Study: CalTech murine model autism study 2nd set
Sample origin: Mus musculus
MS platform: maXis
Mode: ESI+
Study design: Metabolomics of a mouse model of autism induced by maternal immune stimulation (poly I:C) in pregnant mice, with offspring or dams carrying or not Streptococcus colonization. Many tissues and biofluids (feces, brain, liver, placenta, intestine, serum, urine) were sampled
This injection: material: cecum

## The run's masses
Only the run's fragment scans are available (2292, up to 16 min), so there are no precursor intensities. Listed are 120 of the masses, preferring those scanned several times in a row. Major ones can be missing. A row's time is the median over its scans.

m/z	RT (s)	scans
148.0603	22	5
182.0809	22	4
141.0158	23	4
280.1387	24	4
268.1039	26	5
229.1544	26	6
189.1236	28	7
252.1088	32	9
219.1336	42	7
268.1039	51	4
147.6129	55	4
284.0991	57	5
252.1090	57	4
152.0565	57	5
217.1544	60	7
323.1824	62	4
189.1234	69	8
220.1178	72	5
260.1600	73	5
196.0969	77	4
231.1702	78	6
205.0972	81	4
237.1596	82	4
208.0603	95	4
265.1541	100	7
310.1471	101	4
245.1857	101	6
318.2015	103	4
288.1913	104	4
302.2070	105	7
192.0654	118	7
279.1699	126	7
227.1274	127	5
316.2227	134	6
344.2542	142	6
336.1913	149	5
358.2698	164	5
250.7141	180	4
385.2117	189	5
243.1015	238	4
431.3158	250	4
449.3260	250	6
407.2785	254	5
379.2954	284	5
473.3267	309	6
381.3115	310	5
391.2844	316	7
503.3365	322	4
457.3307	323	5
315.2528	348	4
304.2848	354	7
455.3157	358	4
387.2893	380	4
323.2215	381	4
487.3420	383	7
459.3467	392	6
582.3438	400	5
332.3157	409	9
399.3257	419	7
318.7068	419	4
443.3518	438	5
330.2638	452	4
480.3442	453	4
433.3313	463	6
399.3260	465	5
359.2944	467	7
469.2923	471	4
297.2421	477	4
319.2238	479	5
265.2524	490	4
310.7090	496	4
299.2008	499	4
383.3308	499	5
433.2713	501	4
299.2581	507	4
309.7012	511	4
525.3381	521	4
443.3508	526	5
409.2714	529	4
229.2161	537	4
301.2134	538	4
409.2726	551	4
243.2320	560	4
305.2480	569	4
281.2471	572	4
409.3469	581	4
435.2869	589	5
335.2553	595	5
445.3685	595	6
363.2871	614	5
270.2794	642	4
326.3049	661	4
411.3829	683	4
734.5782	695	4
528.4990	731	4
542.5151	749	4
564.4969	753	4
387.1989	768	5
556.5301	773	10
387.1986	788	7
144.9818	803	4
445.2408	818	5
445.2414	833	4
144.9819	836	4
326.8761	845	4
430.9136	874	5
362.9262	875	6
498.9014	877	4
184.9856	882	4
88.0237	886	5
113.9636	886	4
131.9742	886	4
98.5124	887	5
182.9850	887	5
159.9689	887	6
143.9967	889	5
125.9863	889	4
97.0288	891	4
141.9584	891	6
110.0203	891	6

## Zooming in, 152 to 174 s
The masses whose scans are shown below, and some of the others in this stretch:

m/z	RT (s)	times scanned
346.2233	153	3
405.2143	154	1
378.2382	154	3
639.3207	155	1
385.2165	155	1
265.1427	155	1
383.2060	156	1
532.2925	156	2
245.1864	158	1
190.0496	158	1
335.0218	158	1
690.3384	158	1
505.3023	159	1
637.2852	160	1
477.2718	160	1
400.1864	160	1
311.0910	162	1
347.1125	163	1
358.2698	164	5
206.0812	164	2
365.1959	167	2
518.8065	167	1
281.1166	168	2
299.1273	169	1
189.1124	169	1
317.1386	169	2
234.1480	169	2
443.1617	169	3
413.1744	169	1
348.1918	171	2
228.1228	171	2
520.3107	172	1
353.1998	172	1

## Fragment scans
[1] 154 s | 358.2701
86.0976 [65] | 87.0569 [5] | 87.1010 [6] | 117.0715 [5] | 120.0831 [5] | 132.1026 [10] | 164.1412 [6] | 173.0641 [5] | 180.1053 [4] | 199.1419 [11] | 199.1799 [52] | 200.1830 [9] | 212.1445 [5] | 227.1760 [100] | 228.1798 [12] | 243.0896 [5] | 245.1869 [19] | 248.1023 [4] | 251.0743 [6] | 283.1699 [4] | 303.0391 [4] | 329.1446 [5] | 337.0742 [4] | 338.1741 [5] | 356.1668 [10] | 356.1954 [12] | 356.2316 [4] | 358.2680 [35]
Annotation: Ion C18H36N3O4+, likely [M+H]+ of C18H35N3O4; structure open. This scan alone may not settle the call.
Annotated peaks:
  86.0976 = C5H12N+
  132.1026 = C6H14NO2+
  199.1799 = C11H23N2O+
  212.1445 = C15H18N+
  227.1760 = C12H23N2O2+
  245.1869 = C12H25N2O3+
  358.2680 = precursor
Structure candidates for C18H35N3O4 [M+H]+, most likely first:
  Leu-leu-leu, CC(C)CC(N)C(=O)NC(CC(C)C)C(=O)NC(CC(C)C)C(=O)O, p=13%
  Ile-Ile-Ile, CCC(C)C(N)C(=O)NC(C(=O)NC(C(=O)O)C(C)CC)C(C)CC, p=3%
  something else, p=84%

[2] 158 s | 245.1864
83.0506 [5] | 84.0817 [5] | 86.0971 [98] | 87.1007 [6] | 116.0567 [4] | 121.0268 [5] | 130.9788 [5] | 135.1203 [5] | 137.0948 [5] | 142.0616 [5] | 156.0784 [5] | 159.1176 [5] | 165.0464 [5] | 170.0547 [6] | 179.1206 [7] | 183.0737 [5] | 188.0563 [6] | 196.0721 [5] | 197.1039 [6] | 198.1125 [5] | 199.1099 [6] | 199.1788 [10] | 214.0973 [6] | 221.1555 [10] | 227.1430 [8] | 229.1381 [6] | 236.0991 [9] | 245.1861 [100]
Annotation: Ion C12H25N2O3+, likely [M+H]+ of C12H24N2O3; structure open.
Annotated peaks:
  84.0817 = C5H10N+
  86.0971 = C5H12N+
  245.1861 = precursor
Structure candidates for C12H24N2O3 [M+H]+, most likely first:
  Leucylleucine, CC(C)CC(N)C(=O)NC(CC(C)C)C(=O)O, p=10%
  H-Leu-Ile-OH, CCC(C)C(NC(=O)C(N)CC(C)C)C(=O)O, p=8%
  something else, p=82%

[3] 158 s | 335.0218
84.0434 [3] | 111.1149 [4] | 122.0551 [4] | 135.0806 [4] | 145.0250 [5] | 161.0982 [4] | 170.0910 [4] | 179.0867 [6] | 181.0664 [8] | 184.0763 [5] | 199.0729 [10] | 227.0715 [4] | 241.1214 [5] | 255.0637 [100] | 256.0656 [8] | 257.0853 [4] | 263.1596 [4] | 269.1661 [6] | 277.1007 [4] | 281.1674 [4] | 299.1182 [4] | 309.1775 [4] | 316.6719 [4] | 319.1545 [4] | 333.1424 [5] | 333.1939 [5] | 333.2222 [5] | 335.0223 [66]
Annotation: Ion C15H11O7S+, likely [M+H]+ of C15H10O7S; structure open. Likely class: Isoflavonoids. This scan alone may not settle the call.
Annotated peaks:
  227.0715 = C14H11O3+
  255.0637 = C15H11O4+ (loss of SO3)
  335.0223 = precursor
Structure candidates for C15H10O7S [M+H]+, most likely first:
  [3-(4-hydroxyphenyl)-4-oxochromen-7-yl] hydrogen sulfate, O=c1c(-c2ccc(O)cc2)coc2cc(OS(=O)(=O)O)ccc12, p=15%
  Daidzein 4'-sulfate, O=c1c(-c2ccc(OS(=O)(=O)O)cc2)coc2cc(O)ccc12, p=10%
  something else, p=75%

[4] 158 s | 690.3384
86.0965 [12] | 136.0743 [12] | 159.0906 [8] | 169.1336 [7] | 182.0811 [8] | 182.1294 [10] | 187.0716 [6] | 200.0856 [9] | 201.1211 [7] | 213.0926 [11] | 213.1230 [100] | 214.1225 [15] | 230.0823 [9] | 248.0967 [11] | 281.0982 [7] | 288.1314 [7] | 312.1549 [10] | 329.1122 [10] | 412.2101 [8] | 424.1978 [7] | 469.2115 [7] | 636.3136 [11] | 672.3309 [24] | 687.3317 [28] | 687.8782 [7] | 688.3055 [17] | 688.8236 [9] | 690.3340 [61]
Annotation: Ion C37H43F3N7O3+; neutral C37H42F3N7O3, RDBE 19; structure open.
Annotated peaks:
  86.0965 = C5H12N+
  159.0906 = C10H11N2+
  169.1336 = C9H17N2O+
  213.1230 = C10H17N2O3+
  636.3136 = C35H41F3N5O3+ (loss of C2H2N2)
  672.3309 = C37H41F3N7O2+ (loss of H2O)
  690.3340 = precursor

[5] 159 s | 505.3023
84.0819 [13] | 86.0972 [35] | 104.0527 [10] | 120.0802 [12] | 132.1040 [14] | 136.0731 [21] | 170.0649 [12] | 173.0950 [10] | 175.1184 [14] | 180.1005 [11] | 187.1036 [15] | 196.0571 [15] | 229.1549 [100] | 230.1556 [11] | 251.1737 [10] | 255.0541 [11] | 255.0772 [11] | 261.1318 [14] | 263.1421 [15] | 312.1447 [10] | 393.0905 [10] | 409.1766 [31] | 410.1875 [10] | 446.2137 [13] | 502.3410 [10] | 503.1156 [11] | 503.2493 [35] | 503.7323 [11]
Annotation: Low-mass fragments fit 86.0972 C5H12N+, 84.0819 C5H10N+. No formula scored well. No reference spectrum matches.

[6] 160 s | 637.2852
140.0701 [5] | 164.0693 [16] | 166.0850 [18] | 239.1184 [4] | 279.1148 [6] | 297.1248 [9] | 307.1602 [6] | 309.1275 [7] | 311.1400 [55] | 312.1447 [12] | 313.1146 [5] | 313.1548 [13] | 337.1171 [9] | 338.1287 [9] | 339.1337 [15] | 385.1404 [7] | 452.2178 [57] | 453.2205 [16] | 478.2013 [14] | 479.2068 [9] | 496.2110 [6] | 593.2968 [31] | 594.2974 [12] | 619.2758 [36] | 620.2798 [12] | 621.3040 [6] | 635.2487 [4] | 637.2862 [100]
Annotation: Ion C33H41N4O9+, likely [M+H]+ of C33H40N4O9; structure open.
Annotated peaks:
  140.0701 = C7H10NO2+
  166.0850 = C7H10N4O+•
  239.1184 = C15H15N2O+
  297.1248 = C17H17N2O3+
  307.1602 = C11H23N4O6+
  311.1400 = C18H19N2O3+
  313.1146 = C12H17N4O6+
  313.1548 = C18H21N2O3+
  338.1287 = C22H16N3O+
  339.1337 = C19H19N2O4+
  385.1404 = C20H21N2O6+
  452.2178 = C25H30N3O5+
  479.2068 = C28H31O7+
  593.2968 = C32H41N4O7+ (loss of CO2)
  619.2758 = C33H39N4O8+ (loss of H2O)
  637.2862 = precursor
Structure candidates for C33H40N4O9 [M+H]+, most likely first:
  CC1=C(CCC(=O)O)C(=Cc2[nH]c(CC3NC(=O)C(C(O)CO)=C3C)c(C)c2CCC(=O)O)N=C1C=C1NC(=O)C(C)=C1CCO (in silico), p=6%
  Cc1c(C=O)[nH]c(Cc2[nH]c3c(c2C)C(=O)C(C(=O)O)C3c2[nH]c(CC3NC(=O)C(CO)C3C)c(C)c2CCC(=O)O)c1CCO (in silico), p=4%
  something else, p=90%

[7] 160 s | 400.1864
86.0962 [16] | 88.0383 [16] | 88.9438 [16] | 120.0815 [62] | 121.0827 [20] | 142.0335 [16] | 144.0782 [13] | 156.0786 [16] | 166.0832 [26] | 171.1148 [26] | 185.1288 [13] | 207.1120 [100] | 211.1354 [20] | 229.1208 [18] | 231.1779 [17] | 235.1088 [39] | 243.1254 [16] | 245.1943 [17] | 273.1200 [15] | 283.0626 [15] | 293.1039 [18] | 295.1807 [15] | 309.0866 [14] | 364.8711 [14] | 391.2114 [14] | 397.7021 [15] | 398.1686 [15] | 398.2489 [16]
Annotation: Ion formula probably C21H26N3O5+.
Annotated peaks:
  86.0962 = C5H12N+
  88.0383 = C3H6NO2+
  120.0815 = C8H10N+
  166.0832 = C4H12N3O4+
  185.1288 = C9H17N2O2+
  207.1120 = C11H15N2O2+
  211.1354 = C15H17N+•
  235.1088 = C12H15N2O3+
  243.1254 = C15H17NO2+•
  293.1039 = C18H15NO3+•
  295.1807 = C19H23N2O+
Structure candidates for C21H25N3O5 [M+H]+, most likely first:
  Ser-Phe-Phe, NC(CO)C(=O)NC(Cc1ccccc1)C(=O)NC(Cc1ccccc1)C(=O)O, p=20%
  Ala-Tyr-Phe, CC(N)C(=O)NC(Cc1ccc(O)cc1)C(=O)NC(Cc1ccccc1)C(=O)O, p=14%
  NCC(O)C(=O)NC(Cc1ccccc1)C(=O)NC(Cc1ccccc1)C(=O)O, p=6%
  Phe-Ser-Phe, NC(Cc1ccccc1)C(=O)NC(CO)C(=O)NC(Cc1ccccc1)C(=O)O, p=4%
  something else, p=56%

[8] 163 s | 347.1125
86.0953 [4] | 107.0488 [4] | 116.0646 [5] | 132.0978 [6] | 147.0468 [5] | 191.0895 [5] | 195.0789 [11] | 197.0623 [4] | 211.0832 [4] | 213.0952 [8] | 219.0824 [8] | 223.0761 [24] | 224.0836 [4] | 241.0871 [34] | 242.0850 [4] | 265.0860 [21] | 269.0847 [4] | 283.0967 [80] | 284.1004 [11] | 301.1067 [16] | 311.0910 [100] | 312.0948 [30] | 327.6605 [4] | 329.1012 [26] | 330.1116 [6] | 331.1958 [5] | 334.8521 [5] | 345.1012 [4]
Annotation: Ion C18H19O7+, likely [M+H]+ of C18H18O7; structure open.
Annotated peaks:
  223.0761 = C15H11O2+
  241.0871 = C15H13O3+
  265.0860 = C17H13O3+
  283.0967 = C17H15O4+ (loss of CH2O2 + H2O)
  301.1067 = C17H17O5+ (loss of CH2O2)
  311.0910 = C18H15O5+ (loss of 2 H2O)
  329.1012 = C18H17O6+ (loss of H2O)

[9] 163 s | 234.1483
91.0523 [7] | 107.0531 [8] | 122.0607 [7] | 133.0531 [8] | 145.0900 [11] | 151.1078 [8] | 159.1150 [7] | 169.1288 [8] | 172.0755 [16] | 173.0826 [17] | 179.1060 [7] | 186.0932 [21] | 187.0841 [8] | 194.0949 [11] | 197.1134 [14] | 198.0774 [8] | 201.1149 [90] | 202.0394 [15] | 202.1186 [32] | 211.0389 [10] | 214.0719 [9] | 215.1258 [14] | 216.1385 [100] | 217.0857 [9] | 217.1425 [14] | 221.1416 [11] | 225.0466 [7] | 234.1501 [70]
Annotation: Composition C14H20NO2+; not identified further.
Annotated peaks:
  122.0607 = C7H8NO+
  172.0755 = C11H10NO+
  173.0826 = C11H11NO+•
  179.1060 = C11H15O2+ (loss of C3H5N)
  201.1149 = C13H15NO+•
  216.1385 = C14H18NO+ (loss of H2O)
  221.1416 = C13H19NO2+•
  234.1501 = precursor

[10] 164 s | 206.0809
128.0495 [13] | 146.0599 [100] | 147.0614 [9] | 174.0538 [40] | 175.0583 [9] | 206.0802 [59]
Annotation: Ion formula probably C11H12NO3+. This scan alone may not settle the call.
Annotated peaks:
  128.0495 = C9H6N+ (loss of C2H6O3)
  146.0599 = C9H8NO+ (loss of C2H4O2)
  174.0538 = C10H8NO2+ (loss of CH4O)
  206.0802 = precursor

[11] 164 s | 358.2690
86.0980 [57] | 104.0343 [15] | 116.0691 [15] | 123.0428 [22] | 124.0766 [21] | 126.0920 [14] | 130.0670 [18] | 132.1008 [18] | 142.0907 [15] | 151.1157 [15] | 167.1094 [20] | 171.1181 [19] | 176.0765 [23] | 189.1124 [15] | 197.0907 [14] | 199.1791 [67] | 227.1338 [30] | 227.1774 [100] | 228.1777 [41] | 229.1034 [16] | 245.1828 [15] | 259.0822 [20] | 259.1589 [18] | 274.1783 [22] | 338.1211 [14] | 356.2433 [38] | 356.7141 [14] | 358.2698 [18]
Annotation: Ion formula probably C18H36N3O4+. This scan alone may not settle the call.

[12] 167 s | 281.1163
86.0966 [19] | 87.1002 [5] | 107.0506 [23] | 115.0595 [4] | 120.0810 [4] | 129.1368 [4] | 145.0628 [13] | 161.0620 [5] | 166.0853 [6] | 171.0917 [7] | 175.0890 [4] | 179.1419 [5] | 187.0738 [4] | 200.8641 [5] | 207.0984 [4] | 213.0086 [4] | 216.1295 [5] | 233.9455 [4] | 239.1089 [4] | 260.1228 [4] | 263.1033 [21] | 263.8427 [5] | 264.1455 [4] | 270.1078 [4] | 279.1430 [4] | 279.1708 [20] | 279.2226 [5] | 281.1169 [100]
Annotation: Low-mass fragments fit 120.0810 C8H10N+, 86.0966 C5H12N+. No formula scored well. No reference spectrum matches.

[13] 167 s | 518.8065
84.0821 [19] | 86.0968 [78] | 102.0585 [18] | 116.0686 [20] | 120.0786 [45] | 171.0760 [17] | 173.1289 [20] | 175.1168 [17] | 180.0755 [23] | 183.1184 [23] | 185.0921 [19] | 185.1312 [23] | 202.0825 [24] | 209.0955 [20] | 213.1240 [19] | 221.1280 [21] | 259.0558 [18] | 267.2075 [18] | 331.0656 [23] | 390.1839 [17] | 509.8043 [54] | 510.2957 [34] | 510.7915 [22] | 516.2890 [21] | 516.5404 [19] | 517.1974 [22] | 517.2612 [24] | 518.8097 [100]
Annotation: Low-mass fragments fit 86.0968 C5H12N+. No formula scored well. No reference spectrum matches.

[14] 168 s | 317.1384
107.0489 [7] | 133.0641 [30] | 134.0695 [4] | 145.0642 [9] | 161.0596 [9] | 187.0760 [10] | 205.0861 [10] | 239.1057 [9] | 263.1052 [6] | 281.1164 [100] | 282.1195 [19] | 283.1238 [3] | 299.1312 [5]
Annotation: Ion C18H21O5+, likely [M+H]+ of C18H20O5; structure open.
Annotated peaks:
  107.0489 = C7H7O+
  133.0641 = C9H9O+
  145.0642 = C10H9O+
  161.0596 = C10H9O2+
  187.0760 = C12H11O2+
  205.0861 = C12H13O3+
  239.1057 = C16H15O2+ (loss of C2H6O3)
  263.1052 = C18H15O2+ (loss of 3 H2O)
  281.1164 = C18H17O3+ (loss of 2 H2O)

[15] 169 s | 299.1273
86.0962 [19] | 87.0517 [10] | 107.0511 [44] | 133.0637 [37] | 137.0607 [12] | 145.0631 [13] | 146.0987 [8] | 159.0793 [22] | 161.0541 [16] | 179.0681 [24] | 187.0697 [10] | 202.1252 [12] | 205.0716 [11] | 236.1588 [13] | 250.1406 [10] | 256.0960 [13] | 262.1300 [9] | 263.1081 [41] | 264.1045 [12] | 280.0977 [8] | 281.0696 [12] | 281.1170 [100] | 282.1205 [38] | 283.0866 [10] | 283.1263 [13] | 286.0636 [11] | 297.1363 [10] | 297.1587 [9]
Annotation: Appears at about the same time as scan 14, and together they fit one molecule, C18H20O5, as [M+H]+ there and [M+H-H2O]+ here. Going by this scan only: Precursor loses H2O to 281.1170. Low-mass fragments fit 86.0962 C5H12N+. No formula scored well. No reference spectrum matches.

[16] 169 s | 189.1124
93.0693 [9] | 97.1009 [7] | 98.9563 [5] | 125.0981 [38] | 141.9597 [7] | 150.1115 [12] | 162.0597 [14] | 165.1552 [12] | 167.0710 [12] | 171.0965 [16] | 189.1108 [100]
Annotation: Ion C9H17O4+, likely [M+H]+ of C9H16O4; structure open.

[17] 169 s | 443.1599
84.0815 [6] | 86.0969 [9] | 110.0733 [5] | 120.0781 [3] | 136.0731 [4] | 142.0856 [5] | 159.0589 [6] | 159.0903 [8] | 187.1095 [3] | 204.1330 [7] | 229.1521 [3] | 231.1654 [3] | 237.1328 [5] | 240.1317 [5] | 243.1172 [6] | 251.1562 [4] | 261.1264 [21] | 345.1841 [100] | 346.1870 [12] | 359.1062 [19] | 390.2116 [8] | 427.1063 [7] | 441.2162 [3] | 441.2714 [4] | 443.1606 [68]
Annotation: Ion C16H32N2O8PS+, likely [M+H]+ of C16H31N2O8PS; structure open.
Annotated peaks:
  84.0815 = C5H10N+
  86.0969 = C5H12N+
  142.0856 = C7H12NO2+
  159.0589 = C6H11N2OS+
  345.1841 = C16H29N2O4S+ (loss of H3PO4)
  443.1606 = precursor
Structure candidates for C16H31N2O8PS [M+H]+, most likely first:
  CCCCC(=O)SCCNC(=O)CCNC(=O)C(O)C(C)(C)COP(=O)(O)O (in silico), p=13%
  CC(C)CC(=O)SCCNC(=O)CCNC(=O)C(O)C(C)(C)COP(=O)(O)O (in silico), p=6%
  something else, p=81%

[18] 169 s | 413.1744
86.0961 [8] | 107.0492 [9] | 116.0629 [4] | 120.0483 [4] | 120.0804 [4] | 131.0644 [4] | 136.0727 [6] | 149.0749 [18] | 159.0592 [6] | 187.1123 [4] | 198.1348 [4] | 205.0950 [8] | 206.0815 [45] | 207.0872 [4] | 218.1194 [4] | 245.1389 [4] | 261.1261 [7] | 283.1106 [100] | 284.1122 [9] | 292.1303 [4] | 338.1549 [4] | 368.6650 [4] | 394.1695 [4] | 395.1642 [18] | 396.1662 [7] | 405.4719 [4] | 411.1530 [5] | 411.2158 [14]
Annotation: Ion C19H29N2O6S+, likely [M+H]+ of C19H28N2O6S; structure open.
Annotated peaks:
  86.0961 = C5H12N+
  107.0492 = C7H7O+
  120.0804 = C8H10N+
  149.0749 = C5H13N2OS+
  159.0592 = C6H11N2OS+
  187.1123 = C13H15O+
  206.0815 = C11H12NO3+
  218.1194 = C10H20NO2S+
  245.1389 = C12H21O5+
  261.1261 = C11H21N2O3S+
  283.1106 = C13H19N2O3S+
  395.1642 = C19H27N2O5S+ (loss of H2O)
Structure candidates for C19H28N2O6S [M+H]+, most likely first:
  CC(C)(CO)C(O)C(=O)NCCC(=O)NCCSC(=O)Cc1ccc(O)cc1 (in silico), p=19%
  something else, p=81%

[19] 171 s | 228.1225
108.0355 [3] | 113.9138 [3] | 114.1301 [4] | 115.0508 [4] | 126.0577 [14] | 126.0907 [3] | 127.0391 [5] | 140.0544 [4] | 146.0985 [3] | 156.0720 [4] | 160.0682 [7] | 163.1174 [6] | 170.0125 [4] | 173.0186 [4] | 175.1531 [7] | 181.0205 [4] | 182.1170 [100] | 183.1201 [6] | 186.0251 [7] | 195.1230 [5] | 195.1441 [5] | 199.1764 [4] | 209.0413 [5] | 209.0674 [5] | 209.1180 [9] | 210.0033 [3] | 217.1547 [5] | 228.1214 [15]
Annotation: Ion formula probably C11H18NO4+.
Annotated peaks:
  127.0391 = C6H7O3+
  182.1170 = C10H16NO2+ (loss of CH2O2)
  228.1214 = precursor

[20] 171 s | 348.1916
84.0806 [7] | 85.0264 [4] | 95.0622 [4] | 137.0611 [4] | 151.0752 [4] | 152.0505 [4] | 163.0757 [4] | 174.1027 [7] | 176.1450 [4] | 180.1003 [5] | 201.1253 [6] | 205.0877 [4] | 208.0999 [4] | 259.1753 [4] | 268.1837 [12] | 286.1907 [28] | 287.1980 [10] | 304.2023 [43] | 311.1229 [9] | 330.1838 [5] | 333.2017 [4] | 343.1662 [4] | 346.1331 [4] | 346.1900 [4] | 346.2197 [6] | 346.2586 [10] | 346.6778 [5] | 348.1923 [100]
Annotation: Ion formula probably C18H26N3O4+.
Annotated peaks:
  84.0806 = C5H10N+
  151.0752 = C9H11O2+
  152.0505 = C11H6N+
  163.0757 = C10H11O2+
  174.1027 = C10H12N3+
  201.1253 = C12H15N3+•
  286.1907 = C17H24N3O+ (loss of CH2O3)
  287.1980 = C17H25N3O+•
  304.2023 = C17H26N3O2+ (loss of CO2)
  330.1838 = C18H24N3O3+ (loss of H2O)
  348.1923 = precursor

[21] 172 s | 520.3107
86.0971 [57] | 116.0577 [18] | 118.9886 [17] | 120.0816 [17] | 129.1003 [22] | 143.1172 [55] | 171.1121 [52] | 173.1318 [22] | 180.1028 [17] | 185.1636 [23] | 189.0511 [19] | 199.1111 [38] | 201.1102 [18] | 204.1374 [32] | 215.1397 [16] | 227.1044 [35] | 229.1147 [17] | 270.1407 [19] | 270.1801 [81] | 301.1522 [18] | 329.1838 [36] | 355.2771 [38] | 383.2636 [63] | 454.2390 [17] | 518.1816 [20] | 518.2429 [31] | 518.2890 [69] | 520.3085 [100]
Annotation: Low-mass fragments fit 120.0816 C8H10N+, 86.0971 C5H12N+. No formula scored well. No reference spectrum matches.

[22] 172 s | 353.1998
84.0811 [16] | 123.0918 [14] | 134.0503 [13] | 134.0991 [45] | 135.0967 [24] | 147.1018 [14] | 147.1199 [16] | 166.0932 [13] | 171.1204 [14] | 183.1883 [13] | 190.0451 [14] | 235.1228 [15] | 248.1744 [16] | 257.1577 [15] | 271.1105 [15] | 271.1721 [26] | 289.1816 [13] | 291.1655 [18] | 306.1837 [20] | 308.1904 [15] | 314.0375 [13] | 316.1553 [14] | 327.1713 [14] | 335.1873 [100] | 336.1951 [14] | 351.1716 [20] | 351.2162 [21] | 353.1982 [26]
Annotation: Precursor loses H2O to 335.1873, CH2O2 + H2O to 289.1816. Low-mass fragments fit 123.0918 C7H11N2+, 84.0811 C5H10N+. No formula scored well. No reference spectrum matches.

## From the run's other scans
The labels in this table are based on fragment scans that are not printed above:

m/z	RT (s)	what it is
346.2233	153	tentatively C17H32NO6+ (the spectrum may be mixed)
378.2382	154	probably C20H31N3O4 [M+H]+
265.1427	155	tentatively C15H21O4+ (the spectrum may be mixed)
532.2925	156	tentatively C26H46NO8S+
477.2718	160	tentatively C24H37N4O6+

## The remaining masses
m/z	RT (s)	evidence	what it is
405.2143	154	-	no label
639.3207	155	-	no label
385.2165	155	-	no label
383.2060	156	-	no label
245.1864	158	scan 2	probably C12H24N2O3 [M+H]+
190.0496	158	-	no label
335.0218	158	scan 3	probably C15H10O7S [M+H]+
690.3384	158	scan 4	C37H43F3N7O3+
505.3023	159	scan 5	no label
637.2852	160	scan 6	probably C33H40N4O9 [M+H]+
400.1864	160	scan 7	tentatively C21H26N3O5+
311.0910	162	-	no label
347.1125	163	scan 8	probably C18H18O7 [M+H]+
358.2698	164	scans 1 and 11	probably C18H35N3O4 [M+H]+
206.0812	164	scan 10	tentatively C11H12NO3+
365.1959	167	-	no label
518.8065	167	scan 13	no label
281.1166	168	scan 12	no label
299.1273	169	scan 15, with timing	probably [M+H-H2O]+ of the molecule that gives 317.1386 (C18H20O5)
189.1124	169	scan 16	probably C9H16O4 [M+H]+
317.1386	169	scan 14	probably C18H20O5 [M+H]+
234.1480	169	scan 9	C14H20NO2+
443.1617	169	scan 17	probably C16H31N2O8PS [M+H]+
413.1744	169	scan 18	probably C19H28N2O6S [M+H]+
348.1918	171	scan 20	tentatively C18H26N3O4+
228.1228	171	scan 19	tentatively C11H18NO4+
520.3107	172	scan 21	no label
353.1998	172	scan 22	no label

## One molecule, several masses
- At 169 s, 2 masses probably come from one molecule, C18H20O5: 317.1386 [M+H]+ and 299.1273 [M+H-H2O]+.